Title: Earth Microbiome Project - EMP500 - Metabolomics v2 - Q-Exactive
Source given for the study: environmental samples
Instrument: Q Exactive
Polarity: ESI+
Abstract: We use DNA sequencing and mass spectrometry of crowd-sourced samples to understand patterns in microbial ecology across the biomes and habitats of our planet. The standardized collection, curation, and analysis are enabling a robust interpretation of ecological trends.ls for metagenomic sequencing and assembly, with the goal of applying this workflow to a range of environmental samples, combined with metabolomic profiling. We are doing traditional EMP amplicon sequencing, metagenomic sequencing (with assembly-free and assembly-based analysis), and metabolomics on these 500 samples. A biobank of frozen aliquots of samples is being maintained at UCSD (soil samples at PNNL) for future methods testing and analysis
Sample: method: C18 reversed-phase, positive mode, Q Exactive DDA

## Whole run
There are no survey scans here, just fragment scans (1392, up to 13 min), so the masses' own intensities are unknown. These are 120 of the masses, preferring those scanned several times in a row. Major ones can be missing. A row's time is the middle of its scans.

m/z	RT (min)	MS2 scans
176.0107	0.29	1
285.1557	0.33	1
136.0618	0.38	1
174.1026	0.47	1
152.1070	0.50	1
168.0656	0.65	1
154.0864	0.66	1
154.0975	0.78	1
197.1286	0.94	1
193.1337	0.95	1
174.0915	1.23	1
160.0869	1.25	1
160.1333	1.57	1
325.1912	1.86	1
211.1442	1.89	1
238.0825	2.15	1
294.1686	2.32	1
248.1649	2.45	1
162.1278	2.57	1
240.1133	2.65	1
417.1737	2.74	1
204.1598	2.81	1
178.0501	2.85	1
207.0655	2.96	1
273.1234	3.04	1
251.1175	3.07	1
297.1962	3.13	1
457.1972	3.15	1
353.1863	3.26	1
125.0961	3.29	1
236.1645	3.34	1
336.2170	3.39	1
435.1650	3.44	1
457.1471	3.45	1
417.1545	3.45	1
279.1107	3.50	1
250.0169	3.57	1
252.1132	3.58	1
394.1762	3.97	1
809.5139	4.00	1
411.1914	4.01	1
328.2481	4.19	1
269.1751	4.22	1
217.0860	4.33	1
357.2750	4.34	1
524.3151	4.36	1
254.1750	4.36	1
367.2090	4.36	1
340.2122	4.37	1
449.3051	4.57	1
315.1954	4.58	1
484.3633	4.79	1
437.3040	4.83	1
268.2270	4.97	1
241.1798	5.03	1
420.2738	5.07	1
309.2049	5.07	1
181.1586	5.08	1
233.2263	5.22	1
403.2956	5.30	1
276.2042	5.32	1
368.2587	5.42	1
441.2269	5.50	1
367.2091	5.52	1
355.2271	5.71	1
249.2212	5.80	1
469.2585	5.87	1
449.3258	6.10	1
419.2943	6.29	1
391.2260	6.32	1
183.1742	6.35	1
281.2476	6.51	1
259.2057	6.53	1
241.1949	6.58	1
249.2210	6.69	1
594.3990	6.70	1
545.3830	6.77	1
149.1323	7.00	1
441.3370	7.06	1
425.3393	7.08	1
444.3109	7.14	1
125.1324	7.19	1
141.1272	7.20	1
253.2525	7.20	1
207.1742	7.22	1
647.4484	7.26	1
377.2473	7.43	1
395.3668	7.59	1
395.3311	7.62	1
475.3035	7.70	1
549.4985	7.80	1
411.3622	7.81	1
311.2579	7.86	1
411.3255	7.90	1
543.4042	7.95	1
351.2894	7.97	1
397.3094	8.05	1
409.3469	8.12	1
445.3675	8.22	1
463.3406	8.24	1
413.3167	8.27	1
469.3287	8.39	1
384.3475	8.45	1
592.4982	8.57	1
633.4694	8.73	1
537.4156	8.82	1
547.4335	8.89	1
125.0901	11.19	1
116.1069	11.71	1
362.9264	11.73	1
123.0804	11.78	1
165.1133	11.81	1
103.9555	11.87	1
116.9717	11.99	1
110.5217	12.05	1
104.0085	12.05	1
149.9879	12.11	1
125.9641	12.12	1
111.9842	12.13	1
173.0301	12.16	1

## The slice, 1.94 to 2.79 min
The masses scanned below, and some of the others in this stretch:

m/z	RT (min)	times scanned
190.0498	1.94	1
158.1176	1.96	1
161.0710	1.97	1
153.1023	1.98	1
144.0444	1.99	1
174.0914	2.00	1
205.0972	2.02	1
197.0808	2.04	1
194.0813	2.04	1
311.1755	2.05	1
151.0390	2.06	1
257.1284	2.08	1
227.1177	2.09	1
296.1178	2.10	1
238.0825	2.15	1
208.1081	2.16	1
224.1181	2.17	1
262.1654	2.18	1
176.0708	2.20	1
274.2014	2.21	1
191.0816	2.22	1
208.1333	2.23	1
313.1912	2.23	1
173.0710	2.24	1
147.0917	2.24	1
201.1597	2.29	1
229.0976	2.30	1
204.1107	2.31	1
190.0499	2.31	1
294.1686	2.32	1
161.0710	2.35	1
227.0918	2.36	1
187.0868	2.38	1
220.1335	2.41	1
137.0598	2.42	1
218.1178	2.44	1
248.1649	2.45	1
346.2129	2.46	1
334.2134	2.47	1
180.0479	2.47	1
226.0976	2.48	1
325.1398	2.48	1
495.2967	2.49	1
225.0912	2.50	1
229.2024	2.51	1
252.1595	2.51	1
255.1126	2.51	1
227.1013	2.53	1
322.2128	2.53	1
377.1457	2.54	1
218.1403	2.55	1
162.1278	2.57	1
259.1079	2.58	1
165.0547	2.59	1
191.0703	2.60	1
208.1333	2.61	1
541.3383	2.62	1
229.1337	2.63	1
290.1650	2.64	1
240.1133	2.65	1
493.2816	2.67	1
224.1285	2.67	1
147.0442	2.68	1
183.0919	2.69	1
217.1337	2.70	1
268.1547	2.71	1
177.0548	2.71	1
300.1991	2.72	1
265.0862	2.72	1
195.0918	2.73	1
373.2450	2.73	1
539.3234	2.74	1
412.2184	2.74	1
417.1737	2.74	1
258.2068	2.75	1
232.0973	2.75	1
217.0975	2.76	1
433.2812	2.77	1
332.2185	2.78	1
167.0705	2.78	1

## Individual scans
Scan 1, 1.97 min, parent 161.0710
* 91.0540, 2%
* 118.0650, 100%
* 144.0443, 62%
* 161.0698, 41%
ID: C9H9N2O+; most likely C9H8N2O as [M+H]+. No structure assigned. Confidence 1.00. Class: Indoles and derivatives.
Fragment ions: 118.0650 C8H8N+ (HNCO lost) | 144.0443 C9H6NO+ (NH3 lost) | 161.0698 C9H9N2O+ (precursor)
Chance of each structure for C9H8N2O [M+H]+: 1H-indole-3-carboxamide, NC(=O)c1c[nH]c2ccccc12 0.19 | none of these 0.81

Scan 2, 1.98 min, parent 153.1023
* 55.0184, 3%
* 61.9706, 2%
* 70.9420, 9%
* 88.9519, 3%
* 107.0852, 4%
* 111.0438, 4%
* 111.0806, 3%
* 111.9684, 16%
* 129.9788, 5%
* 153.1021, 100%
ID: Best ion formula, uncertain: C8H13N2O+. This ion alone may not settle the call.

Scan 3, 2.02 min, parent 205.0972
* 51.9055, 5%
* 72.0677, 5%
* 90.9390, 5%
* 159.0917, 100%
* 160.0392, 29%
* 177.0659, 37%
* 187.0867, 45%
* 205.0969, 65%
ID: C11H13N2O2+; most likely C11H12N2O2 as [M+H]+. No structure assigned. Confidence 0.87.
Fragment ions: 159.0917 C10H11N2+ (CH2O2 lost) | 160.0392 C9H6NO2+ (C2H7N lost) | 177.0659 C9H9N2O2+ (C2H4 lost) | 187.0867 C11H11N2O+ (H2O lost) | 205.0969 C11H13N2O2+ (precursor)

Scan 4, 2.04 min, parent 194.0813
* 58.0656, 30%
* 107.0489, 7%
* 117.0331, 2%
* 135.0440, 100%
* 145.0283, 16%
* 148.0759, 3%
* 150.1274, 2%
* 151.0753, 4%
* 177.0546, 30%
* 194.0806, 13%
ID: The ion is C10H12NO3+. Confidence 0.99.
Fragment ions: 58.0656 C3H8N+ (C7H4O3 lost) | 107.0489 C7H7O+ (C3H5NO2 lost) | 135.0440 C8H7O2+ (C2H5NO lost) | 145.0283 C9H5O2+ | 151.0753 C9H11O2+ (HNCO lost) | 177.0546 C10H9O3+ (NH3 lost) | 194.0806 C10H12NO3+ (precursor)
Chance of each structure for C10H11NO3 [M+H]+: Phenylacetylglycine, O=C(O)CNC(=O)Cc1ccccc1 0.21 | none of these 0.79

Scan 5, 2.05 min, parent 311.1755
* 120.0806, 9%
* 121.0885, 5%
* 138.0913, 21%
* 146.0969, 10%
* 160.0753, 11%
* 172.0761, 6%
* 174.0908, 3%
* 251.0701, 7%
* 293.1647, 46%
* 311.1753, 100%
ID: Tentatively Sarpagine, CC=C1CN2C3CC1C(CO)C2Cc1c3[nH]c2ccc(O)cc12 (C19H22N2O2, [M+H]+). Confidence 0.54.
Fragment ions: 120.0806 C8H10N+ (C11H13NO2 lost) | 138.0913 C8H12NO+ (C11H11NO lost) | 146.0969 C10H12N+ (C9H11NO2 lost) | 160.0753 C10H10NO+ (C9H13NO lost) | 172.0761 C11H10NO+ (C8H13NO lost) | 174.0908 C11H12NO+ (C8H11NO lost) | 293.1647 C19H21N2O+ (H2O lost) | 311.1753 C19H23N2O2+ (precursor)
Chance of each structure for C19H22N2O2 [M+H]+: Sarpagine, CC=C1CN2C3CC1C(CO)C2Cc1c3[nH]c2ccc(O)cc12 0.54 | CC=C1CN2C3CC1C(CO)C2Cc1[nH]c2cc(O)ccc2c13 0.06 | none of these 0.40

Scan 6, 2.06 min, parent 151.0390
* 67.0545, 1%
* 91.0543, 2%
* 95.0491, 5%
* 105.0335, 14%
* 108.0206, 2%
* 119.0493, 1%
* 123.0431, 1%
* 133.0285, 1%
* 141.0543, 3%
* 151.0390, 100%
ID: The ion is C8H7O3+. Possibly formed in the source. Confidence 0.92.
Fragment ions: 67.0545 C5H7+ (C3O3 lost) | 95.0491 C6H7O+ (C2O2 lost) | 105.0335 C7H5O+ (CH2O2 lost) | 108.0206 C6H4O2+• | 123.0431 C7H7O2+ (CO lost) | 133.0285 C8H5O2+ (H2O lost) | 151.0390 C8H7O3+ (precursor)

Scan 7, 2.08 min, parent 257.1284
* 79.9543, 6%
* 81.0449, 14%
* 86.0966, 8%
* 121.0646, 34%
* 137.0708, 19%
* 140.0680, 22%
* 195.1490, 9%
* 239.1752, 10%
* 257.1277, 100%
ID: Best ion formula, uncertain: C15H17N2O2+. Confidence 0.87.
Fragment ions: 81.0449 C4H5N2+ (C11H12O2 lost) | 86.0966 C5H12N+ (C10H5NO2 lost) | 121.0646 C8H9O+ (C7H8N2O lost) | 137.0708 C7H9N2O+ (C8H8O lost) | 257.1277 C15H17N2O2+ (precursor)

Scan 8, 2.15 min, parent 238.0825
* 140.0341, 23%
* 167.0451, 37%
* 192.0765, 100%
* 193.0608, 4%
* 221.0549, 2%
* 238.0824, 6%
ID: C10H12N3O4+; most likely C10H11N3O4 as [M+H]+. No structure assigned. Confidence 0.98. Class: Carboxylic acids and derivatives.
Fragment ions: 140.0341 C6H6NO3+ (C4H6N2O lost) | 167.0451 C7H7N2O3+ (C3H5NO lost) | 192.0765 C9H10N3O2+ (CH2O2 lost) | 193.0608 C9H9N2O3+ (CH3NO lost) | 238.0824 C10H12N3O4+ (precursor)
Chance of each structure for C10H11N3O4 [M+H]+: CC(NC(=O)c1cccc(C(N)=O)n1)C(=O)O (in silico) 0.11 | CC(NC(=O)c1ccc(C(N)=O)cn1)C(=O)O (in silico) 0.04 | none of these 0.85

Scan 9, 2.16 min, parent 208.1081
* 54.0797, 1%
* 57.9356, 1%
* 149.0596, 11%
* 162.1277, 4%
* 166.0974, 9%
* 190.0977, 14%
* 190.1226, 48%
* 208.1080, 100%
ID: The ion is C10H14N3O2+. This ion alone may not settle the call.

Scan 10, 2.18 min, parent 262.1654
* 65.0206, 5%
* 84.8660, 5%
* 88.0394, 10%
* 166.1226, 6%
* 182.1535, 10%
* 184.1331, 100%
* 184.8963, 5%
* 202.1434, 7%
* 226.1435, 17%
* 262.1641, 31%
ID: C12H24NO5+; most likely C12H23NO5 as [M+H]+. No structure assigned. Confidence 0.96.
Fragment ions: 88.0394 C3H6NO2+ (C9H18O3 lost) | 166.1226 C10H16NO+ | 182.1535 C11H20NO+ (CH4O4 lost) | 184.1331 C10H18NO2+ (C2H6O3 lost) | 202.1434 C10H20NO3+ (C2H4O2 lost) | 226.1435 C12H20NO3+ (2 H2O lost) | 262.1641 C12H24NO5+ (precursor)

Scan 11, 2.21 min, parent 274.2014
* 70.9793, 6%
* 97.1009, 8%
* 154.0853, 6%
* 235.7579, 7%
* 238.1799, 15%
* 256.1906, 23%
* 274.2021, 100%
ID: The ion is C14H28NO4+. Confidence 0.97.
Fragment ions: 97.1009 C7H13+ (C7H15NO4 lost) | 238.1799 C14H24NO2+ (2 H2O lost) | 256.1906 C14H26NO3+ (H2O lost) | 274.2021 C14H28NO4+ (precursor)

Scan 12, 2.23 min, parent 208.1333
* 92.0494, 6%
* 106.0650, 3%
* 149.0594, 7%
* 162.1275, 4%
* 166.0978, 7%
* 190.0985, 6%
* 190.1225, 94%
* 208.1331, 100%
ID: The ion is C12H18NO2+. Confidence 1.00.
Fragment ions: 92.0494 C6H6N+ (C6H12O2 lost) | 149.0594 C9H9O2+ (C3H9N lost) | 190.1225 C12H16NO+ (H2O lost) | 208.1331 C12H18NO2+ (precursor)

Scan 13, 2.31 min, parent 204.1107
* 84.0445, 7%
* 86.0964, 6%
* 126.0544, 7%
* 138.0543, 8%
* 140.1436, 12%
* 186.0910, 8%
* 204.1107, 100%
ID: The ion is C9H15N3NaO+. This ion alone may not settle the call.

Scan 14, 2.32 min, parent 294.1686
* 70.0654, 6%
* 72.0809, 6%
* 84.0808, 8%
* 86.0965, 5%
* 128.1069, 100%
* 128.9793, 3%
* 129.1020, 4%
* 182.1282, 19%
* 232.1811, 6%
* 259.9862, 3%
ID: Low-mass fragments fit 128.1069 C7H14NO+, 84.0808 C5H10N+, 72.0809 C4H10N+, 70.0654 C4H8N+. No confident formula. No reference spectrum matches.

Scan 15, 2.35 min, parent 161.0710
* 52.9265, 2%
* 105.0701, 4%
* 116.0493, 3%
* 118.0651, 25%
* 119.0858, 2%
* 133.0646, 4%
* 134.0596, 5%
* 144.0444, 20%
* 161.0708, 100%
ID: C9H9N2O+; most likely C9H8N2O as [M+H]+. No structure assigned. Confidence 0.96. Class: Indoles and derivatives.
Fragment ions: 105.0701 C8H9+ (CN2O lost) | 116.0493 C8H6N+ (CH3NO lost) | 118.0651 C8H8N+ (HNCO lost) | 134.0596 C8H8NO+ (HCN lost) | 144.0444 C9H6NO+ (NH3 lost) | 161.0708 C9H9N2O+ (precursor)
Chance of each structure for C9H8N2O [M+H]+: 1H-indole-3-carboxamide, NC(=O)c1c[nH]c2ccccc12 0.19 | none of these 0.81

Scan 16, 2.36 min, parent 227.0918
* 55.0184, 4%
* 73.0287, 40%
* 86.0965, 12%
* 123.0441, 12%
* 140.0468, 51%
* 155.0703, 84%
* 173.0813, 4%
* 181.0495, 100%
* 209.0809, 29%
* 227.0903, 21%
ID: C11H15O5+ fits the precursor's mass; [M+H]+ of C11H14O5. Structure not assigned.
Fragment ions: 55.0184 C3H3O+ (C8H12O4 lost) | 73.0287 C3H5O2+ (C8H10O3 lost) | 123.0441 C7H7O2+ (C4H8O3 lost) | 140.0468 C7H8O3+• | 155.0703 C8H11O3+ (C3H4O2 lost) | 173.0813 C8H13O4+ (C3H2O lost) | 181.0495 C9H9O4+ (C2H6O lost) | 209.0809 C11H13O4+ (H2O lost) | 227.0903 C11H15O5+ (precursor)

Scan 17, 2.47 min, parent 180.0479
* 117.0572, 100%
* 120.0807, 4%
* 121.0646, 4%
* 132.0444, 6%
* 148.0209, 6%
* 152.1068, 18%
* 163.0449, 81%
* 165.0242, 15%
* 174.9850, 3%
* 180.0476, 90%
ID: C9H10NOS+; most likely C9H9NOS as [M+H]+. No structure assigned. Confidence 0.98. Class: Indoles and derivatives.
Fragment ions: 117.0572 C8H7N+• | 120.0807 C8H10N+ (COS lost) | 121.0646 C8H9O+ (CHNS lost) | 132.0444 C8H6NO+ (CH4S lost) | 148.0209 C8H6NS+ (CH4O lost) | 163.0449 C9H9NS+• | 165.0242 C8H7NOS+• | 180.0476 C9H10NOS+ (precursor)
Chance of each structure for C9H9NOS [M+H]+: 3-methylsulfinyl-1H-indole, CS(=O)c1c[nH]c2ccccc12 0.20 | none of these 0.80

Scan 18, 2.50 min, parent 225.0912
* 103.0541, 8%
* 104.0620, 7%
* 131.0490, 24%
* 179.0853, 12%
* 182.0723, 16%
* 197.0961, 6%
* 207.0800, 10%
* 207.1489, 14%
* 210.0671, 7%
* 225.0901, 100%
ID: The ion is C15H13O2+. Confidence 0.99.
Fragment ions: 103.0541 C8H7+ (C7H6O2 lost) | 104.0620 C8H8+• | 131.0490 C9H7O+ (C6H6O lost) | 179.0853 C14H11+ (CH2O2 lost) | 182.0723 C13H10O+• | 197.0961 C14H13O+ (CO lost) | 207.0800 C15H11O+ (H2O lost) | 210.0671 C14H10O2+• | 225.0901 C15H13O2+ (precursor)

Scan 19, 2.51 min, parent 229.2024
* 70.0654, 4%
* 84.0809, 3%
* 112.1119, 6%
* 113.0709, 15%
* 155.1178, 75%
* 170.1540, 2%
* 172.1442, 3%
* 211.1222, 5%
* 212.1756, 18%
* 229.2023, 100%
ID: C11H25N4O+; most likely C11H24N4O as [M+H]+. No structure assigned. Confidence 0.92.
Fragment ions: 70.0654 C4H8N+ (C7H17N3O lost) | 112.1119 C7H14N+ (C4H11N3O lost) | 113.0709 C5H9N2O+ (C6H16N2 lost) | 155.1178 C8H15N2O+ (C3H10N2 lost) | 212.1756 C11H22N3O+ (NH3 lost) | 229.2023 C11H25N4O+ (precursor)
Chance of each structure for C11H24N4O [M+H]+: NCCCNCCCCN1CCCNC1=O (in silico) 0.15 | N-(3-aminopropyl)-N'-(3-isocyanatopropyl)butane-1,4-diamine, NCCCNCCCCNCCCN=C=O 0.03 | none of these 0.82

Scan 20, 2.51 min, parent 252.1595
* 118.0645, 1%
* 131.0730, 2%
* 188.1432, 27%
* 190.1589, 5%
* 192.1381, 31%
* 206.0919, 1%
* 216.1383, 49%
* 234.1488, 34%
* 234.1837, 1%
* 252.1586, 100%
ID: C14H22NO3+; most likely C14H21NO3 as [M+H]+. No structure assigned. Confidence 0.97.
Fragment ions: 188.1432 C13H18N+ (CH2O2 + H2O lost) | 190.1589 C13H20N+ (CH2O3 lost) | 192.1381 C12H18NO+ (C2H4O2 lost) | 216.1383 C14H18NO+ (2 H2O lost) | 234.1488 C14H20NO2+ (H2O lost) | 252.1586 C14H22NO3+ (precursor)

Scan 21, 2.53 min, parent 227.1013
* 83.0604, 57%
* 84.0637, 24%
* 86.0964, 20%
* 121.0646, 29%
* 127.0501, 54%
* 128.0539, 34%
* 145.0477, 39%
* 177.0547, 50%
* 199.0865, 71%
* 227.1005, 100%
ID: Best ion formula, uncertain: C13H12N3O+. What was isolated is the M+1 isotope of that ion.

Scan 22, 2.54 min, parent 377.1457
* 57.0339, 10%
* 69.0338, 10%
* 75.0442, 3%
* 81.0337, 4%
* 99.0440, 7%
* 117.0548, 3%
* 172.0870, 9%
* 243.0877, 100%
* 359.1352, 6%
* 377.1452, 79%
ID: Level 2: Riboflavin | C17H20N4O6 | [M+H]+ | Cc1cc2nc3c(=O)[nH]c(=O)nc-3n(CC(O)C(O)C(O)CO)c2cc1C. Compound class: Pteridines and derivatives.
Fragment ions: 57.0339 C3H5O+ | 69.0338 C4H5O+ | 75.0442 C3H7O2+ | 81.0337 C5H5O+ | 99.0440 C5H7O2+ | 117.0548 C5H9O3+ | 172.0870 C10H10N3+ | 243.0877 C12H11N4O2+ (*n1c2nc(=O)[nH]c(=O)c-2nc2cc(C)c(C)cc21) | 359.1352 C17H19N4O5+ (H2O lost) | 377.1452 C17H21N4O6+ (precursor)

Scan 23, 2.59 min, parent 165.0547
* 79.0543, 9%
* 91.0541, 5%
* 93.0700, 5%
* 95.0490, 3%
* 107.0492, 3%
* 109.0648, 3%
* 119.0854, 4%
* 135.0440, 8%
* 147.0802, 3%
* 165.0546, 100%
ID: Formula only (level 4): ion C9H9O3+; adduct uncertain.
Fragment ions: 79.0543 C6H7+ (C3H2O3 lost) | 91.0541 C7H7+ (C2H2O3 lost) | 93.0700 C7H9+ (C2O3 lost) | 95.0490 C6H7O+ (C3H2O2 lost) | 107.0492 C7H7O+ (C2H2O2 lost) | 109.0648 C7H9O+ (C2O2 lost) | 135.0440 C8H7O2+ (CH2O lost) | 165.0546 C9H9O3+ (precursor)

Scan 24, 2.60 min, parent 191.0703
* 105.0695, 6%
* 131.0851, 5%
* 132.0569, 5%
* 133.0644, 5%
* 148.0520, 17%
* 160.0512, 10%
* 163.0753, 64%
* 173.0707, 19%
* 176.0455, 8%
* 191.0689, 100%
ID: 3,4-Dimethoxycinnamic acid, COc1ccc(C=CC(=O)O)cc1OC; C11H12O4, [M+H-H2O]+. No standard was run. Confidence 0.93. Class: Cinnamic acids and derivatives.
Fragment ions: 105.0695 C8H9+ (C3H2O3 lost) | 133.0644 C9H9O+ (C2H2O2 lost) | 148.0520 C9H8O2+• | 160.0512 C10H8O2+• | 163.0753 C10H11O2+ (CO lost) | 191.0689 C11H11O3+ (precursor)
Chance of each structure for C11H12O4 [M+H-H2O]+: 3,4-Dimethoxycinnamic acid, COc1ccc(C=CC(=O)O)cc1OC 0.93 | none of these 0.07

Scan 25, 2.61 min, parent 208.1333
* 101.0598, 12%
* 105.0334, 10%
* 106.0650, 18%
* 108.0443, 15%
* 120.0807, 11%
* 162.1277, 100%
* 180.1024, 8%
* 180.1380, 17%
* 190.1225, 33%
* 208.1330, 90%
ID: The ion is C12H18NO2+. Confidence 1.00.
Fragment ions: 101.0598 C5H9O2+ (C7H9N lost) | 105.0334 C7H5O+ (C5H13NO lost) | 106.0650 C7H8N+ (C5H10O2 lost) | 108.0443 C6H6NO+ (C6H12O lost) | 120.0807 C8H10N+ (C4H8O2 lost) | 162.1277 C11H16N+ (CH2O2 lost) | 180.1024 C10H14NO2+ (C2H4 lost) | 180.1380 C11H18NO+ (CO lost) | 190.1225 C12H16NO+ (H2O lost) | 208.1330 C12H18NO2+ (precursor)

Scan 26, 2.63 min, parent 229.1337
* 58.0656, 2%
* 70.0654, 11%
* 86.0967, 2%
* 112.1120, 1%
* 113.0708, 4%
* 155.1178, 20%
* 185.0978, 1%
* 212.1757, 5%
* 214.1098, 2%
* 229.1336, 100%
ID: C14H17N2O+; most likely C14H16N2O as [M+H]+. No structure assigned.

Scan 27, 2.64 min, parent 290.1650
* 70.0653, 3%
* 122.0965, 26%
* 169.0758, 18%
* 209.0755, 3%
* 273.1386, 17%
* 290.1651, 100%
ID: C19H20N3+; most likely C19H19N3 as [M+H]+. No structure assigned. Confidence 0.91.
Fragment ions: 70.0653 C4H8N+ | 122.0965 C8H12N+ (C11H8N2 lost) | 169.0758 C11H9N2+ (C8H11N lost) | 273.1386 C19H17N2+ (NH3 lost) | 290.1651 C19H20N3+ (precursor)
Chance of each structure for C19H19N3 [M+H]+: 4-(2,3-dihydro-1H-perimidin-2-yl)-N,N-dimethylaniline, CN(C)c1ccc(C2Nc3cccc4cccc(c34)N2)cc1 0.47 | 1-methyl-1-(3-methylphenyl)-2-naphthalen-1-ylguanidine, Cc1cccc(N(C)C(N)=Nc2cccc3ccccc23)c1 0.24 | CN(C)c1ccc(C2Nc3ccccc3-n3cccc32)cc1 0.06 | none of these 0.23

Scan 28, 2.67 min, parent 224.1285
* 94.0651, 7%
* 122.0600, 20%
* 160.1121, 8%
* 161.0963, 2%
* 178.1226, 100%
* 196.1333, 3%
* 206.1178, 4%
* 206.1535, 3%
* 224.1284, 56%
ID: The ion is C12H18NO3+. Confidence 1.00.
Fragment ions: 94.0651 C6H8N+ (C6H10O3 lost) | 122.0600 C7H8NO+ (C5H10O2 lost) | 160.1121 C11H14N+ (CH2O2 + H2O lost) | 178.1226 C11H16NO+ (CH2O2 lost) | 206.1178 C12H16NO2+ (H2O lost) | 224.1284 C12H18NO3+ (precursor)

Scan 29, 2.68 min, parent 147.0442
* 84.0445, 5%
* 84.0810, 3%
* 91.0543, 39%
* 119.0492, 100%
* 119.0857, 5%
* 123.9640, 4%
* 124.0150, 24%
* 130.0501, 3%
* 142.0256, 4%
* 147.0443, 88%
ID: The ion is C9H7O2+. Confidence 1.00.
Fragment ions: 91.0543 C7H7+ (C2O2 lost) | 119.0492 C8H7O+ (CO lost) | 147.0443 C9H7O2+ (precursor)

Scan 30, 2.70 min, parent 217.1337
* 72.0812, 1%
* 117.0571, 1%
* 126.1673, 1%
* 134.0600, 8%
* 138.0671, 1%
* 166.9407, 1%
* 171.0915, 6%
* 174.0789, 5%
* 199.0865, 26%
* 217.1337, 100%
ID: The ion is C13H17N2O+. This scan alone may not settle the call.

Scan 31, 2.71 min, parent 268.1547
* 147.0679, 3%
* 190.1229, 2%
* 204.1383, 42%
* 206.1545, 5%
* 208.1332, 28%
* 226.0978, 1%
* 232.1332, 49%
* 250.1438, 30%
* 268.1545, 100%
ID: C14H22NO4+; most likely C14H21NO4 as [M+H]+. No structure assigned. Confidence 0.87.
Fragment ions: 190.1229 C12H16NO+ (C2H6O3 lost) | 204.1383 C13H18NO+ (CH2O2 + H2O lost) | 206.1545 C13H20NO+ (CH2O3 lost) | 208.1332 C12H18NO2+ (C2H4O2 lost) | 232.1332 C14H18NO2+ (2 H2O lost) | 250.1438 C14H20NO3+ (H2O lost) | 268.1545 C14H22NO4+ (precursor)

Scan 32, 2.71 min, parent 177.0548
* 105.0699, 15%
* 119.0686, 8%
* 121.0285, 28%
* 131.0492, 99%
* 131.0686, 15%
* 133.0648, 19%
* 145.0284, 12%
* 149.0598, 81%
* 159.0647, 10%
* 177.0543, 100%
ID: The ion is C10H9O3+. Confidence 1.00.
Fragment ions: 105.0699 C8H9+ (C2O3 lost) | 121.0285 C7H5O2+ (C3H4O lost) | 131.0492 C9H7O+ (CH2O2 lost) | 133.0648 C9H9O+ (CO2 lost) | 145.0284 C9H5O2+ (CH4O lost) | 149.0598 C9H9O2+ (CO lost) | 177.0543 C10H9O3+ (precursor)

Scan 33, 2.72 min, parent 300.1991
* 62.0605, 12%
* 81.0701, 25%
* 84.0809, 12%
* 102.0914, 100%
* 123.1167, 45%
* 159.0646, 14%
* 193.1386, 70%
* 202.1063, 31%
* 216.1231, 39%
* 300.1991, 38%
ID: Low-mass fragments fit 123.1167 C9H15+, 102.0914 C5H12NO+, 84.0809 C5H10N+, 81.0701 C6H9+, 62.0605 C2H8NO+. No confident formula. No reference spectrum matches.

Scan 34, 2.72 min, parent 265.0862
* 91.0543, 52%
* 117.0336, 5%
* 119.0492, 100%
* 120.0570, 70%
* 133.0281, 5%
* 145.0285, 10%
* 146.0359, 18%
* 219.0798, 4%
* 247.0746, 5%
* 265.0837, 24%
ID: The ion is C17H13O3+. Confidence 0.98.
Fragment ions: 91.0543 C7H7+ (C10H6O3 lost) | 117.0336 C8H5O+ (C9H8O2 lost) | 119.0492 C8H7O+ (C9H6O2 lost) | 120.0570 C8H8O+• | 133.0281 C8H5O2+ (C9H8O lost) | 145.0285 C9H5O2+ (C8H8O lost) | 146.0359 C9H6O2+• | 247.0746 C17H11O2+ (H2O lost) | 265.0837 C17H13O3+ (precursor)

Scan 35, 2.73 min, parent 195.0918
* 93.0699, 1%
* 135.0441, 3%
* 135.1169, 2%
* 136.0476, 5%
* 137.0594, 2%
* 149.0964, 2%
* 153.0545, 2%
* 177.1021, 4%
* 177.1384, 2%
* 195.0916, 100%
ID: Low-mass fragments fit 135.1169 C10H15+, 93.0699 C7H9+. No confident formula. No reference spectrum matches.

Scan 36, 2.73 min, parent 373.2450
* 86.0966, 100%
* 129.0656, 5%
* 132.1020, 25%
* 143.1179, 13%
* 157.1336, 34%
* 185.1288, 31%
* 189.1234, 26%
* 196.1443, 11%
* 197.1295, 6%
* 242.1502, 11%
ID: C17H33N4O5+; most likely C17H32N4O5 as [M+H]+. No structure assigned. Confidence 0.87.
Fragment ions: 86.0966 C5H12N+ | 129.0656 C5H9N2O2+ | 132.1020 C6H14NO2+ | 143.1179 C7H15N2O+ | 157.1336 C8H17N2O+ | 185.1288 C9H17N2O2+ (C8H16N2O3 lost) | 189.1234 C8H17N2O3+ (C9H16N2O2 lost) | 196.1443 C10H18N3O+ (C7H15NO4 lost) | 242.1502 C11H20N3O3+ (C6H13NO2 lost)

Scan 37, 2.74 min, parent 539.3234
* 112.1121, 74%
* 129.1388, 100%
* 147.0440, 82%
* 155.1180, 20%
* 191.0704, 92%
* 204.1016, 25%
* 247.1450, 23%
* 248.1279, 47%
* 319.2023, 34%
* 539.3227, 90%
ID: C30H43N4O5+; most likely C30H42N4O5 as [M+H]+. No structure assigned. Confidence 0.97.
Fragment ions: 112.1121 C7H14N+ | 129.1388 C7H17N2+ | 147.0440 C9H7O2+ | 155.1180 C8H15N2O+ | 191.0704 C11H11O3+ | 204.1016 C12H14NO2+ | 248.1279 C14H18NO3+ | 319.2023 C18H27N2O3+ | 539.3227 C30H43N4O5+ (precursor)
Chance of each structure for C30H42N4O5 [M+H]+: COc1ccc(C=CC(=O)N2CCCCNCCCNC(c3ccc(O)cc3)CC(=O)NCCC2)cc1OC (in silico) 0.13 | none of these 0.87

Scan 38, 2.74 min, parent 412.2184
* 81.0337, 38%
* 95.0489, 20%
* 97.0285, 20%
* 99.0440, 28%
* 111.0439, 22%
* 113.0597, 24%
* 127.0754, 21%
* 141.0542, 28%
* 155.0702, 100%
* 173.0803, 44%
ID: C17H34NO10+; most likely C17H30O10 as [M+NH4]+. No structure assigned. Confidence 0.86.
Fragment ions: 81.0337 C5H5O+ | 95.0489 C6H7O+ | 97.0285 C5H5O2+ | 99.0440 C5H7O2+ | 111.0439 C6H7O2+ | 113.0597 C6H9O2+ | 127.0754 C7H11O2+ | 141.0542 C7H9O3+ | 155.0702 C8H11O3+ | 173.0803 C8H13O4+

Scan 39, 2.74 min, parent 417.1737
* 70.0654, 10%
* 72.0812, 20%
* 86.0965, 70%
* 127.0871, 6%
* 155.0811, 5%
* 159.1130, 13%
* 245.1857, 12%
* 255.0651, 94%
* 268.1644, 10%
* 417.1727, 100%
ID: Appears at about the same time as scan 38, and the two masses fit one molecule, C17H30O10, as [M+NH4]+ there and [M+Na]+ here. From this scan alone: Low-mass fragments fit 159.1130 C7H15N2O2+, 155.0811 C7H11N2O2+, 86.0965 C5H12N+, 72.0812 C4H10N+, 70.0654 C4H8N+. Commonly read as 86.0965 (leucine or isoleucine immonium), though other structures fit. No confident formula. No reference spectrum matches.

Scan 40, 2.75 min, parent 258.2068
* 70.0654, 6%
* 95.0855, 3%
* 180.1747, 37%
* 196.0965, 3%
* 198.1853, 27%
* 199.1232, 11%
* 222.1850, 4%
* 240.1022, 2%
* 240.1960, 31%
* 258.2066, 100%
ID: C14H28NO3+; most likely C14H27NO3 as [M+H]+. No structure assigned. Confidence 0.93. Class: Carboxylic acids and derivatives.
Fragment ions: 70.0654 C4H8N+ (C10H20O3 lost) | 95.0855 C7H11+ (C7H17NO3 lost) | 180.1747 C12H22N+ (C2H6O3 lost) | 198.1853 C12H24NO+ (C2H4O2 lost) | 222.1850 C14H24NO+ (2 H2O lost) | 240.1960 C14H26NO2+ (H2O lost) | 258.2066 C14H28NO3+ (precursor)

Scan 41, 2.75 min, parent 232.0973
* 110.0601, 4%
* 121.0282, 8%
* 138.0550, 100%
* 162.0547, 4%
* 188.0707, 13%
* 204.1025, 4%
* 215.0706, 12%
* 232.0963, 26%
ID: The ion is C13H14NO3+. Confidence 0.99.
Fragment ions: 110.0601 C6H8NO+ (C7H6O2 lost) | 121.0282 C7H5O2+ (C6H9NO lost) | 138.0550 C7H8NO2+ (C6H6O lost) | 188.0707 C11H10NO2+ (C2H4O lost) | 215.0706 C13H11O3+ (NH3 lost) | 232.0963 C13H14NO3+ (precursor)
Chance of each structure for C13H13NO3 [M+H]+: O=C1NCCC=C1CC(=O)c1ccc(O)cc1 0.14 | none of these 0.86

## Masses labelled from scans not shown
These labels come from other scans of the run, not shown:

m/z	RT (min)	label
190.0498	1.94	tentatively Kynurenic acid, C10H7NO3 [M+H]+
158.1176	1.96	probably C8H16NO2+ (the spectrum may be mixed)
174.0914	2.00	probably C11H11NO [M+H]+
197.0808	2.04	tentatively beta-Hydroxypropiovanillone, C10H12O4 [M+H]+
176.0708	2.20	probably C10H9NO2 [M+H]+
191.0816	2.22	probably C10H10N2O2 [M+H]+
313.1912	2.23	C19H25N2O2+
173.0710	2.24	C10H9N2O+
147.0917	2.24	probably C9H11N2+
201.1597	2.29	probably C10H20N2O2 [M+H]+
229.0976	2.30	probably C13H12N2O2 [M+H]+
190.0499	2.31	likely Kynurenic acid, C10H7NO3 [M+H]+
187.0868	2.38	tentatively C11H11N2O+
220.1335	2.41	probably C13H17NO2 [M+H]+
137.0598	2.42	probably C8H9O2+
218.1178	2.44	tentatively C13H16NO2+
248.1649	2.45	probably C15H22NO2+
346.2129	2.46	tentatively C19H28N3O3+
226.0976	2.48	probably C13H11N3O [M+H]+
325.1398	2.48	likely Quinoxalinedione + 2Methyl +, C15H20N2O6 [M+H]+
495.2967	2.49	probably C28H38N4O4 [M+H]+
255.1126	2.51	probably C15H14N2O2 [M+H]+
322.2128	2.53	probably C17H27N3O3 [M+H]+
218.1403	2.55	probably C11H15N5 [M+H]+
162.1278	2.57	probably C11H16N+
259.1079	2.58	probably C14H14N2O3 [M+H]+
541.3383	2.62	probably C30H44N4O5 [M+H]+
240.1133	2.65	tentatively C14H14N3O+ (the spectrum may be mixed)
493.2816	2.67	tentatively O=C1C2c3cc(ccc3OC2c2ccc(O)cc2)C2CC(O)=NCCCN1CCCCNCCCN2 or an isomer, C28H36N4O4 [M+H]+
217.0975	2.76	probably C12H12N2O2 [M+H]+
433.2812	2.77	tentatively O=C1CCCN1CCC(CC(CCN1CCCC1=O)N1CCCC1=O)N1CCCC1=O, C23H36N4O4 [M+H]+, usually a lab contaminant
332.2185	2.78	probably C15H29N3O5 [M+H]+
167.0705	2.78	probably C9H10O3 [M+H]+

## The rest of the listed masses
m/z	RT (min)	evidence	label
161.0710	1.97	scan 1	probably C9H8N2O [M+H]+
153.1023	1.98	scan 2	tentatively C8H13N2O+
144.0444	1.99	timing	probably [M+H-NH3]+ of the molecule that gives 161.0710 (C9H8N2O)
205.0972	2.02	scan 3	probably C11H12N2O2 [M+H]+
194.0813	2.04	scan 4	C10H12NO3+
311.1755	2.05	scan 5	tentatively Sarpagine, C19H22N2O2 [M+H]+
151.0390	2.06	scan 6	C8H7O3+
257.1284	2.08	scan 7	tentatively C15H17N2O2+
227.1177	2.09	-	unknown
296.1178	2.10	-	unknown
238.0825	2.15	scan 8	probably C10H11N3O4 [M+H]+
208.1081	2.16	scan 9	probably C10H14N3O2+
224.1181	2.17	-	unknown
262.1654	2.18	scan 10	probably C12H23NO5 [M+H]+
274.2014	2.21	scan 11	C14H28NO4+
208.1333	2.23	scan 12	C12H18NO2+
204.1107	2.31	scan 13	probably C9H15N3NaO+
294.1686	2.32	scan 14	unknown
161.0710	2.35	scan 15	probably C9H8N2O [M+H]+
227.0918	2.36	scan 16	probably C11H14O5 [M+H]+
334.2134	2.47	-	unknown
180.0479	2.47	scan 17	probably C9H9NOS [M+H]+
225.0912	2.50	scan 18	C15H13O2+
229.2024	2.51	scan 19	probably C11H24N4O [M+H]+
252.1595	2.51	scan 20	probably C14H21NO3 [M+H]+
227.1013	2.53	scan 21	perhaps an isotope peak of C13H12N3O+
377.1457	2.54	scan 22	putatively Riboflavin, C17H20N4O6 [M+H]+
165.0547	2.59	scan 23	C9H9O3+
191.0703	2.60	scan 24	3,4-Dimethoxycinnamic acid, C11H12O4 [M+H-H2O]+
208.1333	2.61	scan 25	C12H18NO2+
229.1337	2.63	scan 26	probably C14H16N2O [M+H]+
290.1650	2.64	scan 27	probably C19H19N3 [M+H]+
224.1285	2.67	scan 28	C12H18NO3+
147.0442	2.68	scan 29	C9H7O2+
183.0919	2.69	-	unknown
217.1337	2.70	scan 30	probably C13H17N2O+
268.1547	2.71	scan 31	probably C14H21NO4 [M+H]+
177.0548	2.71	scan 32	C10H9O3+
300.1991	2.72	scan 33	unknown
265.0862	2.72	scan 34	C17H13O3+
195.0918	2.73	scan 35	unknown
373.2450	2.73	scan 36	probably C17H32N4O5 [M+H]+
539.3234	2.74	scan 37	probably C30H42N4O5 [M+H]+
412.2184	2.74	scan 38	probably C17H30O10 [M+NH4]+
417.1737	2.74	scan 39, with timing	probably [M+Na]+ of the molecule that gives 412.2184 (C17H30O10)
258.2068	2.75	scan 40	probably C14H27NO3 [M+H]+
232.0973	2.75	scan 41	C13H14NO3+

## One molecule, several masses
- At 1.97 min, 2 masses probably come from one molecule, C9H8N2O: 161.0710 [M+H]+ and 144.0444 [M+H-NH3]+.
- At 2.74 min, 2 masses probably come from one molecule, C17H30O10: 412.2184 [M+NH4]+ and 417.1737 [M+Na]+.